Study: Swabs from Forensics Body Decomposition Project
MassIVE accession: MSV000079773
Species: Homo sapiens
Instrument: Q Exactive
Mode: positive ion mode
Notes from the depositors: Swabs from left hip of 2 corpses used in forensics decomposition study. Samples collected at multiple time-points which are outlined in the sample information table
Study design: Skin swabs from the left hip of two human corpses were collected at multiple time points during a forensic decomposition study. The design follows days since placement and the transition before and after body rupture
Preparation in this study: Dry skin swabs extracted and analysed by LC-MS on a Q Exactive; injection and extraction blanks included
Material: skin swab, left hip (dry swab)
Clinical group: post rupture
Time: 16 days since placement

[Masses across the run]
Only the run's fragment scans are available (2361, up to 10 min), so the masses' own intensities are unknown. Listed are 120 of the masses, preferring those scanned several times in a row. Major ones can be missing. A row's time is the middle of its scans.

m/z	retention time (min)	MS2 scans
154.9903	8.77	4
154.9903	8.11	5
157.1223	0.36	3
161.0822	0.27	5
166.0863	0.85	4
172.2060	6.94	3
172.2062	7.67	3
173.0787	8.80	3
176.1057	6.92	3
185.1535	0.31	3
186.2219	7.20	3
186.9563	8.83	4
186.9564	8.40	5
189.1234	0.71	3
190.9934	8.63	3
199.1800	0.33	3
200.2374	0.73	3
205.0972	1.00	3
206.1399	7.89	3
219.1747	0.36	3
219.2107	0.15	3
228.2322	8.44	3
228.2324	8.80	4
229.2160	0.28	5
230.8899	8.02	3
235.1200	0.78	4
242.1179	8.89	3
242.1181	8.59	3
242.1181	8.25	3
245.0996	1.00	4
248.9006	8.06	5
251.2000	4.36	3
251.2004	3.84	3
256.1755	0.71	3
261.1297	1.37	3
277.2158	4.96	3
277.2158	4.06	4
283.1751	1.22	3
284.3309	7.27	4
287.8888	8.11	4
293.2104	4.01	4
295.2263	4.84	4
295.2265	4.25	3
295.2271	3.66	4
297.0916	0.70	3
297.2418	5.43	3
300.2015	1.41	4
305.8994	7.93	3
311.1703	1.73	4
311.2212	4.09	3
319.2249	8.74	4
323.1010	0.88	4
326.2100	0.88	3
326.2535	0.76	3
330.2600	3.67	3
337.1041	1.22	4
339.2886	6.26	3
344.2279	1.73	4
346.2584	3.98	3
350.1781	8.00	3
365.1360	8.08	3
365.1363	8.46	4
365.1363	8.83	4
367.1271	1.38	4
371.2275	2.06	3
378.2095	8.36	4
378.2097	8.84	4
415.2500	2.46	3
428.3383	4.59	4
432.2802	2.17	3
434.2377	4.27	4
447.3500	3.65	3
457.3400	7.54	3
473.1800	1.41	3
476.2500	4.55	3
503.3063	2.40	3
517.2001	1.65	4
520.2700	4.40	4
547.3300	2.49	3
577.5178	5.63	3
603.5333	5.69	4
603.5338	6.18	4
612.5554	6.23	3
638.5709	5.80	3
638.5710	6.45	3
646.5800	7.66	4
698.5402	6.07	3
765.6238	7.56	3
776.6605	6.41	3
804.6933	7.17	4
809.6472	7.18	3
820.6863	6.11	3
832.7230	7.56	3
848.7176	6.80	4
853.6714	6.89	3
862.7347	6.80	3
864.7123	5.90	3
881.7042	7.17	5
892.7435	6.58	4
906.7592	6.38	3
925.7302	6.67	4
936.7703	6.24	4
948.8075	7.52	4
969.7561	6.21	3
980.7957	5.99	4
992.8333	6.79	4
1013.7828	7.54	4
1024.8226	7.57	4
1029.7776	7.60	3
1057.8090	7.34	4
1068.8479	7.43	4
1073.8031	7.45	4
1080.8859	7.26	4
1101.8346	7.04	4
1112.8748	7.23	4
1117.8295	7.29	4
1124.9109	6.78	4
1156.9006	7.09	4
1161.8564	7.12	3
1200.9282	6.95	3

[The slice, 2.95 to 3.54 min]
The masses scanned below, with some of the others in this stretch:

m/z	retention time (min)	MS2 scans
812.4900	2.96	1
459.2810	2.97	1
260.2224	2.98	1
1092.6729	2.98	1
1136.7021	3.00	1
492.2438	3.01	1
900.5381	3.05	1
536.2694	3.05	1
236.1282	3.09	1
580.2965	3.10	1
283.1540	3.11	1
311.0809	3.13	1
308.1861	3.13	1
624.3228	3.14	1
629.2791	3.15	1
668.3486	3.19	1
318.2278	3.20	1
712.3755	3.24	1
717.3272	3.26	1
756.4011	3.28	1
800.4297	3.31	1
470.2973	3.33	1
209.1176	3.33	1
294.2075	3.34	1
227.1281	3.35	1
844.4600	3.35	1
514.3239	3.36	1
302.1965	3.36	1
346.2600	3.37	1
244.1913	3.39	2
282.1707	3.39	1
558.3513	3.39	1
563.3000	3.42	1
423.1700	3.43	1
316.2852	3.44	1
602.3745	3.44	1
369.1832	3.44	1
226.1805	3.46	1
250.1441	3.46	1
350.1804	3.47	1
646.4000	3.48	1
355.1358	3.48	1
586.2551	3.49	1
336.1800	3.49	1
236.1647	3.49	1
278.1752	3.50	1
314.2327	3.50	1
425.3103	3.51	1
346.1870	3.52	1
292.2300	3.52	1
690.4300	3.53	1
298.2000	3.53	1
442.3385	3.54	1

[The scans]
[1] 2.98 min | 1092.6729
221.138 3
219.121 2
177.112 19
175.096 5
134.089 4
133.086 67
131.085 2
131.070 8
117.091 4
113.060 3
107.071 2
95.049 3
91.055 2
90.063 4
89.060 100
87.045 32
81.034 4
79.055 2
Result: [M+NH4]+ of C48H98O25, probably OCCOCCOCCOCCOCCOCCOCCOCCOCCOCCOCCOCCOCCOCCOCCOCCOCCOCCOCCOCCOCCOCCOCCOCCO. Estimated probability 0.70.
Peak formulas, by exact mass:
- 87.045 C4H7O2+
- 89.060 C4H9O2+ from *CCOCCO
- 117.091 C6H13O2+
- 131.070 C6H11O3+
- 175.096 C8H15O4+
- 177.112 C8H17O4+ from *CCOCCOCCOCCO
Structure candidates for C48H98O25 [M+NH4]+, most likely first:
- OCCOCCOCCOCCOCCOCCOCCOCCOCCOCCOCCOCCOCCOCCOCCOCCOCCOCCOCCOCCOCCOCCOCCOCCO, p=0.70
- not listed, p=0.30

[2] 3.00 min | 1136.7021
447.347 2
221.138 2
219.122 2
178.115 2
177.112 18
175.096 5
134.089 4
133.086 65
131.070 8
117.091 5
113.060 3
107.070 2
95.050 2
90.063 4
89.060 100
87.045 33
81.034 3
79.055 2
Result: Tentatively OCCOCCOCCOCCOCCOCCOCCOCCOCCOCCOCCOCCOCCOCCOCCOCCOCCOCCOCCOCCOCCOCCOCCOCCOCCO (C50H102O26, [M+NH4]+). Estimated probability 0.67.
Peak formulas, by exact mass:
- 87.045 C4H7O2+
- 89.060 C4H9O2+
- 117.091 C6H13O2+
- 131.070 C6H11O3+
- 175.096 C8H15O4+
- 177.112 C8H17O4+
Structure candidates for C50H102O26 [M+NH4]+, most likely first:
- OCCOCCOCCOCCOCCOCCOCCOCCOCCOCCOCCOCCOCCOCCOCCOCCOCCOCCOCCOCCOCCOCCOCCOCCOCCO, p=0.67
- not listed, p=0.33

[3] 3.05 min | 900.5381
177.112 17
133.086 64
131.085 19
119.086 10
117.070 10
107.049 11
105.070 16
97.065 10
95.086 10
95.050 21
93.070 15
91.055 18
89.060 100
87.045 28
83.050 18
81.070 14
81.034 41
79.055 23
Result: Low-mass fragments fit 131.085 C10H11+, 119.086 C9H11+, 117.070 C9H9+, 105.070 C8H9+, 97.065 C6H9O+, 95.086 C7H11+, 95.050 C6H7O+, 93.070 C7H9+, 91.055 C7H7+, 89.060 C4H9O2+, 87.045 C4H7O2+, 83.050 C5H7O+, 81.070 C6H9+, 81.034 C5H5O+, 79.055 C6H7+. Possible markers: 91.055 (benzyl or tropylium), 89.060 (polyethylene glycol unit). No confident formula. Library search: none.

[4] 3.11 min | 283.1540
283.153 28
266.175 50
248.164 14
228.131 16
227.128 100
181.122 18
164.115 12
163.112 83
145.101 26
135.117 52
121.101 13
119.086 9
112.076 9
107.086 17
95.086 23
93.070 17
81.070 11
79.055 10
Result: C15H23O5+; most likely C15H22O5 as [M+H]+. No structure assigned. Estimated probability 0.78.
Peak formulas, by exact mass:
- 79.055 C6H7+
- 81.070 C6H9+
- 93.070 C7H9+
- 95.086 C7H11+
- 107.086 C8H11+
- 119.086 C9H11+
- 121.101 C9H13+
- 135.117 C10H15+
- 145.101 C11H13+
- 163.112 C11H15O+
- 181.122 C11H17O2+
- 227.128 C12H19O4+
- 283.153 precursor

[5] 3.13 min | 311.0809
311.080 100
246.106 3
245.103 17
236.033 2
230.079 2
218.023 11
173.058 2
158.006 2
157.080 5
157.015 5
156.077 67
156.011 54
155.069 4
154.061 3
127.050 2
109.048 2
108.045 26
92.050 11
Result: C12H14N4O4S, seen as [M+H]+. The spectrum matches Sulfadimethoxine, COc1cc(NS(=O)(=O)c2ccc(N)cc2)nc(OC)n1 (MSI level 2). Could also be Sulfadoxine (COc1ncnc(NS(=O)(=O)c2ccc(N)cc2)c1OC).
Peak formulas, by exact mass:
- 92.050 C6H6N+
- 108.045 C6H6NO+
- 127.050 C5H7N2O2+
- 154.061 C6H8N3O2+
- 156.011 C6H6NO2S+
- 156.077 C6H10N3O2+
- 218.023 C6H8N3O4S+
- 245.103 C12H13N4O2+
- 311.080 precursor

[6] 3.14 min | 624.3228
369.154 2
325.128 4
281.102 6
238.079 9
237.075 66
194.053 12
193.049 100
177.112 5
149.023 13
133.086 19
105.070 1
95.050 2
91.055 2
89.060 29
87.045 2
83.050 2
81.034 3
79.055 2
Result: Tentatively O=C(OCCOCCOCCOCCOCCO)c1ccc(C(=O)OCCOCCOCCOCCOCCO)cc1 or a related isomer (C28H46O14, [M+NH4]+). Estimated probability 0.51.
Peak formulas, by exact mass:
- 89.060 C4H9O2+
- 149.023 C8H5O3+
- 177.112 C8H17O4+
- 193.049 C10H9O4+
- 237.075 C12H13O5+
- 281.102 C14H17O6+
- 325.128 C16H21O7+
Structure candidates for C28H46O14 [M+NH4]+, most likely first:
- O=C(OCCOCCOCCOCCOCCO)c1ccc(C(=O)OCCOCCOCCOCCOCCO)cc1, p=0.33
- O=C(OCCOCCOCCOCCOCCO)c1ccccc1C(=O)OCCOCCOCCOCCOCCO (in silico), p=0.04
- not listed, p=0.63

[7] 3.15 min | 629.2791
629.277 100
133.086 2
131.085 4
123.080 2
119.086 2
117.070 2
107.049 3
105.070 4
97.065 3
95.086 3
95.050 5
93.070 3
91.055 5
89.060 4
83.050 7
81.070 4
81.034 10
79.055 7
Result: Elutes with scan 6, and together they fit one molecule, C28H46O14, as [M+NH4]+ there and [M+Na]+ here. That would make the ion C28H46NaO14+.
Peak formulas, by exact mass:
- 79.055 C6H7+
- 81.034 C5H5O+
- 81.070 C6H9+
- 83.050 C5H7O+
- 89.060 C4H9O2+
- 91.055 C7H7+
- 93.070 C7H9+
- 95.050 C6H7O+
- 95.086 C7H11+
- 97.065 C6H9O+
- 105.070 C8H9+
- 107.049 C7H7O+
- 117.070 C9H9+
- 119.086 C9H11+
- 123.080 C8H11O+
- 131.085 C10H11+
- 629.277 precursor

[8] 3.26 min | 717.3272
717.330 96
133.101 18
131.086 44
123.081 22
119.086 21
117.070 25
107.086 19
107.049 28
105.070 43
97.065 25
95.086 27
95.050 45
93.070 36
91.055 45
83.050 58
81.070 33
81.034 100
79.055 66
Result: C32H54NaO16+; most likely C32H54O16 as [M+Na]+. No structure assigned. Another ion of the same compound would help confirm this. Estimated probability 0.85.
Peak formulas, by exact mass:
- 79.055 C6H7+
- 81.034 C5H5O+
- 81.070 C6H9+
- 83.050 C5H7O+
- 91.055 C7H7+
- 93.070 C7H9+
- 95.050 C6H7O+
- 95.086 C7H11+
- 97.065 C6H9O+
- 105.070 C8H9+
- 107.049 C7H7O+
- 107.086 C8H11+
- 117.070 C9H9+
- 119.086 C9H11+
- 123.081 C8H11O+
- 131.086 C10H11+
- 717.330 precursor

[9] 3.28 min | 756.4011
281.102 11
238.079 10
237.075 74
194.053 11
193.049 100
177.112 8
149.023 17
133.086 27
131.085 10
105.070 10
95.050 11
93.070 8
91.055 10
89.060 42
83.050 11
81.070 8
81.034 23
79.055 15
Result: C34H62NO17+; most likely C34H58O17 as [M+NH4]+. No structure assigned. Estimated probability 0.88.
Peak formulas, by exact mass:
- 79.055 C6H7+
- 81.034 C5H5O+
- 81.070 C6H9+
- 83.050 C5H7O+
- 89.060 C4H9O2+
- 91.055 C7H7+
- 93.070 C7H9+
- 95.050 C6H7O+
- 105.070 C8H9+
- 131.085 C10H11+
- 149.023 C8H5O3+
- 177.112 C8H17O4+
- 193.049 C10H9O4+
- 237.075 C12H13O5+
- 281.102 C14H17O6+

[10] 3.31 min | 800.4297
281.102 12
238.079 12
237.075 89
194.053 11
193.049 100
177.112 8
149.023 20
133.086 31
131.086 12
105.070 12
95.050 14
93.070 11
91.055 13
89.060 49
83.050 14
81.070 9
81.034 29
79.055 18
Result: Low-mass fragments fit 131.086 C10H11+, 105.070 C8H9+, 95.050 C6H7O+, 93.070 C7H9+, 91.055 C7H7+, 89.060 C4H9O2+, 83.050 C5H7O+, 81.070 C6H9+, 81.034 C5H5O+, 79.055 C6H7+. Possible markers: 89.060 (polyethylene glycol unit). No confident formula. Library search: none.

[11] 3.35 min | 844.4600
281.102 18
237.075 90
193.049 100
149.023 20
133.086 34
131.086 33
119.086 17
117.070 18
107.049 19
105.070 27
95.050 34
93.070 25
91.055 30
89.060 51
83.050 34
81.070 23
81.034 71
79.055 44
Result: Low-mass fragments fit 131.086 C10H11+, 119.086 C9H11+, 117.070 C9H9+, 107.049 C7H7O+, 105.070 C8H9+, 95.050 C6H7O+, 93.070 C7H9+, 91.055 C7H7+, 89.060 C4H9O2+, 83.050 C5H7O+, 81.070 C6H9+, 81.034 C5H5O+, 79.055 C6H7+. Possible markers: 91.055 (benzyl or tropylium), 89.060 (polyethylene glycol unit). No confident formula. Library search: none.

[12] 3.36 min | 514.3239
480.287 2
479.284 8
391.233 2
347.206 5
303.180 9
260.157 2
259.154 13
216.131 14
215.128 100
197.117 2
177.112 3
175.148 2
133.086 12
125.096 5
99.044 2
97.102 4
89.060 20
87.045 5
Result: C23H48NO11+; most likely C23H44O11 as [M+NH4]+. No structure assigned. Estimated probability 0.80.
Peak formulas, by exact mass:
- 87.045 C4H7O2+
- 89.060 C4H9O2+
- 125.096 C8H13O+
- 215.128 C11H19O4+
- 259.154 C13H23O5+
- 479.284 C23H43O10+

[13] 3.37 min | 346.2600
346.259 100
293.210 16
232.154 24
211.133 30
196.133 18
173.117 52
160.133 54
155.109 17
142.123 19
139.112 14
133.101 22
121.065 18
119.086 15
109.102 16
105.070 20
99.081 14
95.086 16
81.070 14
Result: C18H36NO5+; most likely C18H35NO5 as [M+H]+. No structure assigned. Estimated probability 0.84.
Peak formulas, by exact mass:
- 81.070 C6H9+
- 95.086 C7H11+
- 99.081 C6H11O+
- 105.070 C8H9+
- 109.102 C8H13+
- 119.086 C9H11+
- 121.065 C8H9O+
- 139.112 C9H15O+
- 142.123 C8H16NO+
- 160.133 C8H18NO2+
- 173.117 C9H17O3+
- 232.154 C11H22NO4+
- 293.210 C18H29O3+
- 346.259 precursor

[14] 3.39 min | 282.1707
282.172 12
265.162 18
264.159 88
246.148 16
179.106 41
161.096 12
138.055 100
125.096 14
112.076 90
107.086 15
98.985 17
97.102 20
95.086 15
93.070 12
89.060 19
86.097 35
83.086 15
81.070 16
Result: Tentative formulas, best first: C15H24NO4+ 0.84. The first would be C15H23NO4 as [M+H]+. Assuming C15H24NO4+: fragments: 264.159 C15H22NO3+, 246.148 C15H20NO2+, 179.106 C11H15O2+, 161.096 C11H13O+, 138.055 C7H8NO2+, 125.096 C8H13O+, 112.076 C6H10NO+, 107.086 C8H11+, 97.102 C7H13+, 95.086 C7H11+, 93.070 C7H9+, 86.097 C5H12N+, 83.086 C6H11+, 81.070 C6H9+. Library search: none.

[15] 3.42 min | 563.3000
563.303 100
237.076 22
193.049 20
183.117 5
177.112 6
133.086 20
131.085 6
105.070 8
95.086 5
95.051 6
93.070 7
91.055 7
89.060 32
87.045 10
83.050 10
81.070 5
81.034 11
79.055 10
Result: C25H48NaO12+; most likely C25H48O12 as [M+Na]+. No structure assigned. Another ion of the same compound would help confirm this. Estimated probability 0.78.
Peak formulas, by exact mass:
- 79.055 C6H7+
- 81.034 C5H5O+
- 81.070 C6H9+
- 83.050 C5H7O+
- 87.045 C4H7O2+
- 89.060 C4H9O2+
- 91.055 C7H7+
- 93.070 C7H9+
- 95.086 C7H11+
- 105.070 C8H9+
- 131.085 C10H11+
- 177.112 C8H17O4+
- 183.117 C14H15+
- 193.049 C10H9O4+
- 237.076 C12H13O5+
- 563.303 precursor

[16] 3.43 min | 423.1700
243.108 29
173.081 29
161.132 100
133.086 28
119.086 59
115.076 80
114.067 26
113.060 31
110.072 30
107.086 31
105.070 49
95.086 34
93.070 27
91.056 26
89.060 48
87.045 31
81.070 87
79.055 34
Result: Neutral losses: C6H12O6 to 243.108. Low-mass fragments fit 161.132 C12H17+, 119.086 C9H11+, 107.086 C8H11+, 105.070 C8H9+, 95.086 C7H11+, 93.070 C7H9+, 89.060 C4H9O2+, 87.045 C4H7O2+, 81.070 C6H9+, 79.055 C6H7+. Possible markers: 89.060 (polyethylene glycol unit). Tentative formulas, best first: C19H27N4O5S+ 0.08. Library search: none.

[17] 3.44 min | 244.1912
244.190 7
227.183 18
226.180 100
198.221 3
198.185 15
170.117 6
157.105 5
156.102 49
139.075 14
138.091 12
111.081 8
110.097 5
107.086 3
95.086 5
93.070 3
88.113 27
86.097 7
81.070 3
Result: C13H26NO3+; most likely C13H25NO3 as [M+H]+. No structure assigned. Estimated probability 0.99.
Peak formulas, by exact mass:
- 86.097 C5H12N+
- 88.113 C5H14N+
- 95.086 C7H11+
- 110.097 C7H12N+
- 111.081 C7H11O+
- 156.102 C8H14NO2+
- 170.117 C9H16NO2+
- 198.185 C12H24NO+
- 226.180 C13H24NO2+
- 244.190 precursor
Structure candidates for C13H25NO3 [M+H]+, most likely first:
- CCC(C)CNC(=O)CCCCCCC(=O)O (in silico), p=0.20
- 8-oxo-8-(pentylamino)octanoic acid, CCCCCNC(=O)CCCCCCC(=O)O, p=0.13
- not listed, p=0.67

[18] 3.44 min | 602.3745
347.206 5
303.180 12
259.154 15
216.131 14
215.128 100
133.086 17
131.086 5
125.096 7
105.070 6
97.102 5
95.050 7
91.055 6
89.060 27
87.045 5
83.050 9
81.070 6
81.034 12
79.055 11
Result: C27H56NO13+; most likely C27H52O13 as [M+NH4]+. No structure assigned. Estimated probability 0.93.
Peak formulas, by exact mass:
- 79.055 C6H7+
- 81.034 C5H5O+
- 81.070 C6H9+
- 83.050 C5H7O+
- 87.045 C4H7O2+
- 89.060 C4H9O2+
- 91.055 C7H7+
- 95.050 C6H7O+
- 97.102 C7H13+
- 105.070 C8H9+
- 125.096 C8H13O+
- 131.086 C10H11+
- 215.128 C11H19O4+
- 259.154 C13H23O5+
- 303.180 C15H27O6+
Structure candidates for C27H52O13 [M+NH4]+, most likely first:
- O=C(O)CCCCCCCC(=O)OCCOCCOCCOCCOCCOCCOCCOCCOCCO (in silico), p=0.15
- O=C(CCCCCCCC(=O)OCCOCCOCCOCCOCCO)OCCOCCOCCOCCO (in silico), p=0.07
- not listed, p=0.78

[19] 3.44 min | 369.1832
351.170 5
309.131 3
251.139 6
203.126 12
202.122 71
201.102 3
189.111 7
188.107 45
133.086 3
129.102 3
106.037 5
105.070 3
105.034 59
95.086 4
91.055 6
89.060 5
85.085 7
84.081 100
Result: C21H25N2O4+; most likely C21H24N2O4 as [M+H]+. No structure assigned. Estimated probability 0.99.
Peak formulas, by exact mass:
- 84.081 C5H10N+
- 91.055 C7H7+
- 105.034 C7H5O+
- 188.107 C12H14NO+
- 202.122 C13H16NO+
- 251.139 C13H19N2O3+
- 351.170 C21H23N2O3+
Structure candidates for C21H24N2O4 [M+H]+, most likely first:
- O=C(Cc1ccccc1)NCCCCC(NC(=O)c1ccccc1)C(=O)O (in silico), p=0.13
- phenacyl 2-amino-6-benzamidohexanoate, NC(CCCCNC(=O)c1ccccc1)C(=O)OCC(=O)c1ccccc1, p=0.06
- not listed, p=0.81

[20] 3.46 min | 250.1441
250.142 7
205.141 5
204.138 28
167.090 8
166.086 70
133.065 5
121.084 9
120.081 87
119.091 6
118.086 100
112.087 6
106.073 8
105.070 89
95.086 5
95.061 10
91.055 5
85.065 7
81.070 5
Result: The ion is C14H20NO3+. Estimated probability 1.00.
Peak formulas, by exact mass:
- 81.070 C6H9+
- 85.065 C5H9O+
- 91.055 C7H7+
- 95.086 C7H11+
- 105.070 C8H9+
- 118.086 C5H12NO2+
- 120.081 C8H10N+
- 133.065 C9H9O+
- 166.086 C9H12NO2+
- 204.138 C13H18NO+
- 250.142 precursor

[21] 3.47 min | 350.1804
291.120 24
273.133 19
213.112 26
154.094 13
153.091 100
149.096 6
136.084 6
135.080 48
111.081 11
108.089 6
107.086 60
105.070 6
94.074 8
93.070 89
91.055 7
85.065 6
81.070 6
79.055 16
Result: C15H28NO8+; most likely C15H24O8 as [M+NH4]+. No structure assigned. Estimated probability 0.99.
Peak formulas, by exact mass:
- 79.055 C6H7+
- 81.070 C6H9+
- 85.065 C5H9O+
- 91.055 C7H7+
- 93.070 C7H9+
- 105.070 C8H9+
- 107.086 C8H11+
- 111.081 C7H11O+
- 135.080 C9H11O+
- 149.096 C10H13O+
- 153.091 C9H13O2+
- 213.112 C11H17O4+
- 273.133 C13H21O6+

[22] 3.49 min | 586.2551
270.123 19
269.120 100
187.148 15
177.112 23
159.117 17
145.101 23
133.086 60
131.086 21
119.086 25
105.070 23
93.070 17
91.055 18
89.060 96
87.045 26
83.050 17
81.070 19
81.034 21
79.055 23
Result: Low-mass fragments fit 159.117 C12H15+, 145.101 C11H13+, 131.086 C10H11+, 119.086 C9H11+, 105.070 C8H9+, 93.070 C7H9+, 91.055 C7H7+, 89.060 C4H9O2+, 87.045 C4H7O2+, 83.050 C5H7O+, 81.070 C6H9+, 81.034 C5H5O+, 79.055 C6H7+. Possible markers: 91.055 (benzyl or tropylium), 89.060 (polyethylene glycol unit). Tentative formulas, best first: C31H41NO8P+ 0.12. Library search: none.

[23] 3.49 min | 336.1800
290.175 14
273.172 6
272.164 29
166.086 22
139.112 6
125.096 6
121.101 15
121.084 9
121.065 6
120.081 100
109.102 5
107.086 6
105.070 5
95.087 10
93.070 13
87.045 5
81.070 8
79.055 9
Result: C18H26NO5+; most likely C18H25NO5 as [M+H]+. No structure assigned. Estimated probability 0.98. Class: Carboxylic acids and derivatives.
Peak formulas, by exact mass:
- 79.055 C6H7+
- 81.070 C6H9+
- 87.045 C4H7O2+
- 93.070 C7H9+
- 105.070 C8H9+
- 107.086 C8H11+
- 109.102 C8H13+
- 120.081 C8H10N+
- 121.065 C8H9O+
- 121.101 C9H13+
- 125.096 C8H13O+
- 139.112 C9H15O+
- 166.086 C9H12NO2+
- 272.164 C17H22NO2+
- 290.175 C17H24NO3+
Structure candidates for C18H25NO5 [M+H]+, most likely first:
- 9-[[(1S)-1-carboxy-2-phenylethyl]amino]-9-oxononanoic acid, O=C(O)CCCCCCCC(=O)NC(Cc1ccccc1)C(=O)O (in silico), p=0.19
- not listed, p=0.81

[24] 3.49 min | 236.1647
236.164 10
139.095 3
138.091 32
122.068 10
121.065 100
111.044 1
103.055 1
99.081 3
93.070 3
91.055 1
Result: The ion is C14H22NO2+. Estimated probability 1.00.
Peak formulas, by exact mass:
- 121.065 C8H9O+
- 138.091 C8H12NO+
- 236.164 precursor

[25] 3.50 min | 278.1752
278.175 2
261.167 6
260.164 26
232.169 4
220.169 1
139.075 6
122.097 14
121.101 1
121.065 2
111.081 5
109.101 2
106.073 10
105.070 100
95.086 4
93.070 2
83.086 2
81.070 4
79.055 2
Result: C16H24NO3+; most likely C16H23NO3 as [M+H]+. No structure assigned. Estimated probability 0.91.
Peak formulas, by exact mass:
- 105.070 C8H9+
- 111.081 C7H11O+
- 122.097 C8H12N+
- 139.075 C8H11O2+
- 232.169 C15H22NO+
- 260.164 C16H22NO2+
- 278.175 precursor

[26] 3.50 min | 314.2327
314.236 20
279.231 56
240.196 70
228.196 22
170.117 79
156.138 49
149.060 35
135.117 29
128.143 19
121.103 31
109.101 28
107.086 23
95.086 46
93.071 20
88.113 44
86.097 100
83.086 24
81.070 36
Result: Ion formula probably C17H32NO4+. Estimated probability 0.55.
Peak formulas, by exact mass:
- 81.070 C6H9+
- 83.086 C6H11+
- 86.097 C5H12N+
- 95.086 C7H11+
- 107.086 C8H11+
- 109.101 C8H13+
- 128.143 C8H18N+
- 135.117 C10H15+
- 149.060 C9H9O2+
- 156.138 C9H18NO+
- 170.117 C9H16NO2+
- 228.196 C13H26NO2+
- 240.196 C14H26NO2+
- 314.236 precursor

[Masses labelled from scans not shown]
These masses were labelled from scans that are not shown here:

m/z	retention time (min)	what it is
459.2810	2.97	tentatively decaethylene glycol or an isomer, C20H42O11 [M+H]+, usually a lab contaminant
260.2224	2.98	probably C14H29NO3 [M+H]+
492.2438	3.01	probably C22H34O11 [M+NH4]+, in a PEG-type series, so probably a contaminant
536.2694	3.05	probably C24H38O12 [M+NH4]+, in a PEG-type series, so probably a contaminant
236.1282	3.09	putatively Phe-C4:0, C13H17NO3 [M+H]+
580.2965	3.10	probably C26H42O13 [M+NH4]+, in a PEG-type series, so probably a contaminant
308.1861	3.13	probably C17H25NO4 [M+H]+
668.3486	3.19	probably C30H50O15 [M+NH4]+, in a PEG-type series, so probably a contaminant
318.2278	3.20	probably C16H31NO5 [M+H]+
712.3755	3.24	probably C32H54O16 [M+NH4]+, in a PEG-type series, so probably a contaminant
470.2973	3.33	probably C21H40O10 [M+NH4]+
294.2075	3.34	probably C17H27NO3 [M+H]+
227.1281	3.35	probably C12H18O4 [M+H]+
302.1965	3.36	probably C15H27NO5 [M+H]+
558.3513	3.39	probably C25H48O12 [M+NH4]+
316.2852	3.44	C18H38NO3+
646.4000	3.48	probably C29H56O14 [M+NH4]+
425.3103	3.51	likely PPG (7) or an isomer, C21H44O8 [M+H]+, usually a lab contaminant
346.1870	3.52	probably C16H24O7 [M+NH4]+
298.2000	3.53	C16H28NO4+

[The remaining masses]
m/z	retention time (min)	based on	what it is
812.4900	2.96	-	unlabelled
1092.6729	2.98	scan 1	likely OCCOCCOCCOCCOCCOCCOCCOCCOCCOCCOCCOCCOCCOCCOCCOCCOCCOCCOCCOCCOCCOCCOCCOCCO, C48H98O25 [M+NH4]+, usually a lab contaminant
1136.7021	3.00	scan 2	tentatively OCCOCCOCCOCCOCCOCCOCCOCCOCCOCCOCCOCCOCCOCCOCCOCCOCCOCCOCCOCCOCCOCCOCCOCCOCCO, C50H102O26 [M+NH4]+, usually a lab contaminant
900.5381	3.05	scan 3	unlabelled
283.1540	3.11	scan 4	probably C15H22O5 [M+H]+
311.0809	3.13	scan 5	putatively Sulfadimethoxine or an isomer, C12H14N4O4S [M+H]+, often an added standard
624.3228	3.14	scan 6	tentatively O=C(OCCOCCOCCOCCOCCO)c1ccc(C(=O)OCCOCCOCCOCCOCCO)cc1 or an isomer, C28H46O14 [M+NH4]+, usually a lab contaminant
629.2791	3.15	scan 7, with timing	probably [M+Na]+ of the molecule that gives 624.3228 (C28H46O14), usually a lab contaminant
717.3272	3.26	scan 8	probably C32H54O16 [M+Na]+
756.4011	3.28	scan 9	probably C34H58O17 [M+NH4]+, in a PEG-type series, so probably a contaminant
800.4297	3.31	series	likely an ethoxylated polymer, in a series with steps of C2H4O
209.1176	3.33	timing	probably [M+H-H2O]+ of the molecule that gives 227.1281 (C12H18O4)
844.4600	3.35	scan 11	unlabelled
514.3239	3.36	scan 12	probably C23H44O11 [M+NH4]+
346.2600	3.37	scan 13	probably C18H35NO5 [M+H]+
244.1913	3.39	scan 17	probably C13H25NO3 [M+H]+
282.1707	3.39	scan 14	unlabelled
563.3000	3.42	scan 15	probably C25H48O12 [M+Na]+
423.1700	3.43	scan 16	unlabelled
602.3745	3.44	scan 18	probably C27H52O13 [M+NH4]+
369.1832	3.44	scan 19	probably C21H24N2O4 [M+H]+
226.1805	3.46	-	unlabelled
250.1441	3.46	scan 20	C14H20NO3+
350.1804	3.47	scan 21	probably C15H24O8 [M+NH4]+
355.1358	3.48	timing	probably [M+Na]+ of the molecule that gives 350.1804 (C15H24O8)
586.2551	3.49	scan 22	unlabelled
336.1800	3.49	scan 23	probably C18H25NO5 [M+H]+
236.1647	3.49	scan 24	C14H22NO2+
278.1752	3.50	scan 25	probably C16H23NO3 [M+H]+
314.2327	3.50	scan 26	tentatively C17H32NO4+
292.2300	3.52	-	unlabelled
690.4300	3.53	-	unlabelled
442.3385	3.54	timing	probably [M+NH4]+ of the molecule that gives 425.3103 (likely PPG (7) or an isomer), usually a lab contaminant

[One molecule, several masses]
- At 3.14 min, 2 masses probably come from one molecule, tentatively O=C(OCCOCCOCCOCCOCCO)c1ccc(C(=O)OCCOCCOCCOCCOCCO)cc1 or an isomer (C28H46O14), usually a lab contaminant: 624.3228 [M+NH4]+ and 629.2791 [M+Na]+.
- At 3.35 min, 2 masses probably come from one molecule, C12H18O4: 227.1281 [M+H]+ and 209.1176 [M+H-H2O]+.
- At 3.47 min, 2 masses probably come from one molecule, C15H24O8: 350.1804 [M+NH4]+ and 355.1358 [M+Na]+.
- At 3.51 min, 2 masses probably come from one molecule, likely PPG (7) or an isomer (C21H44O8), usually a lab contaminant: 425.3103 [M+H]+ and 442.3385 [M+NH4]+.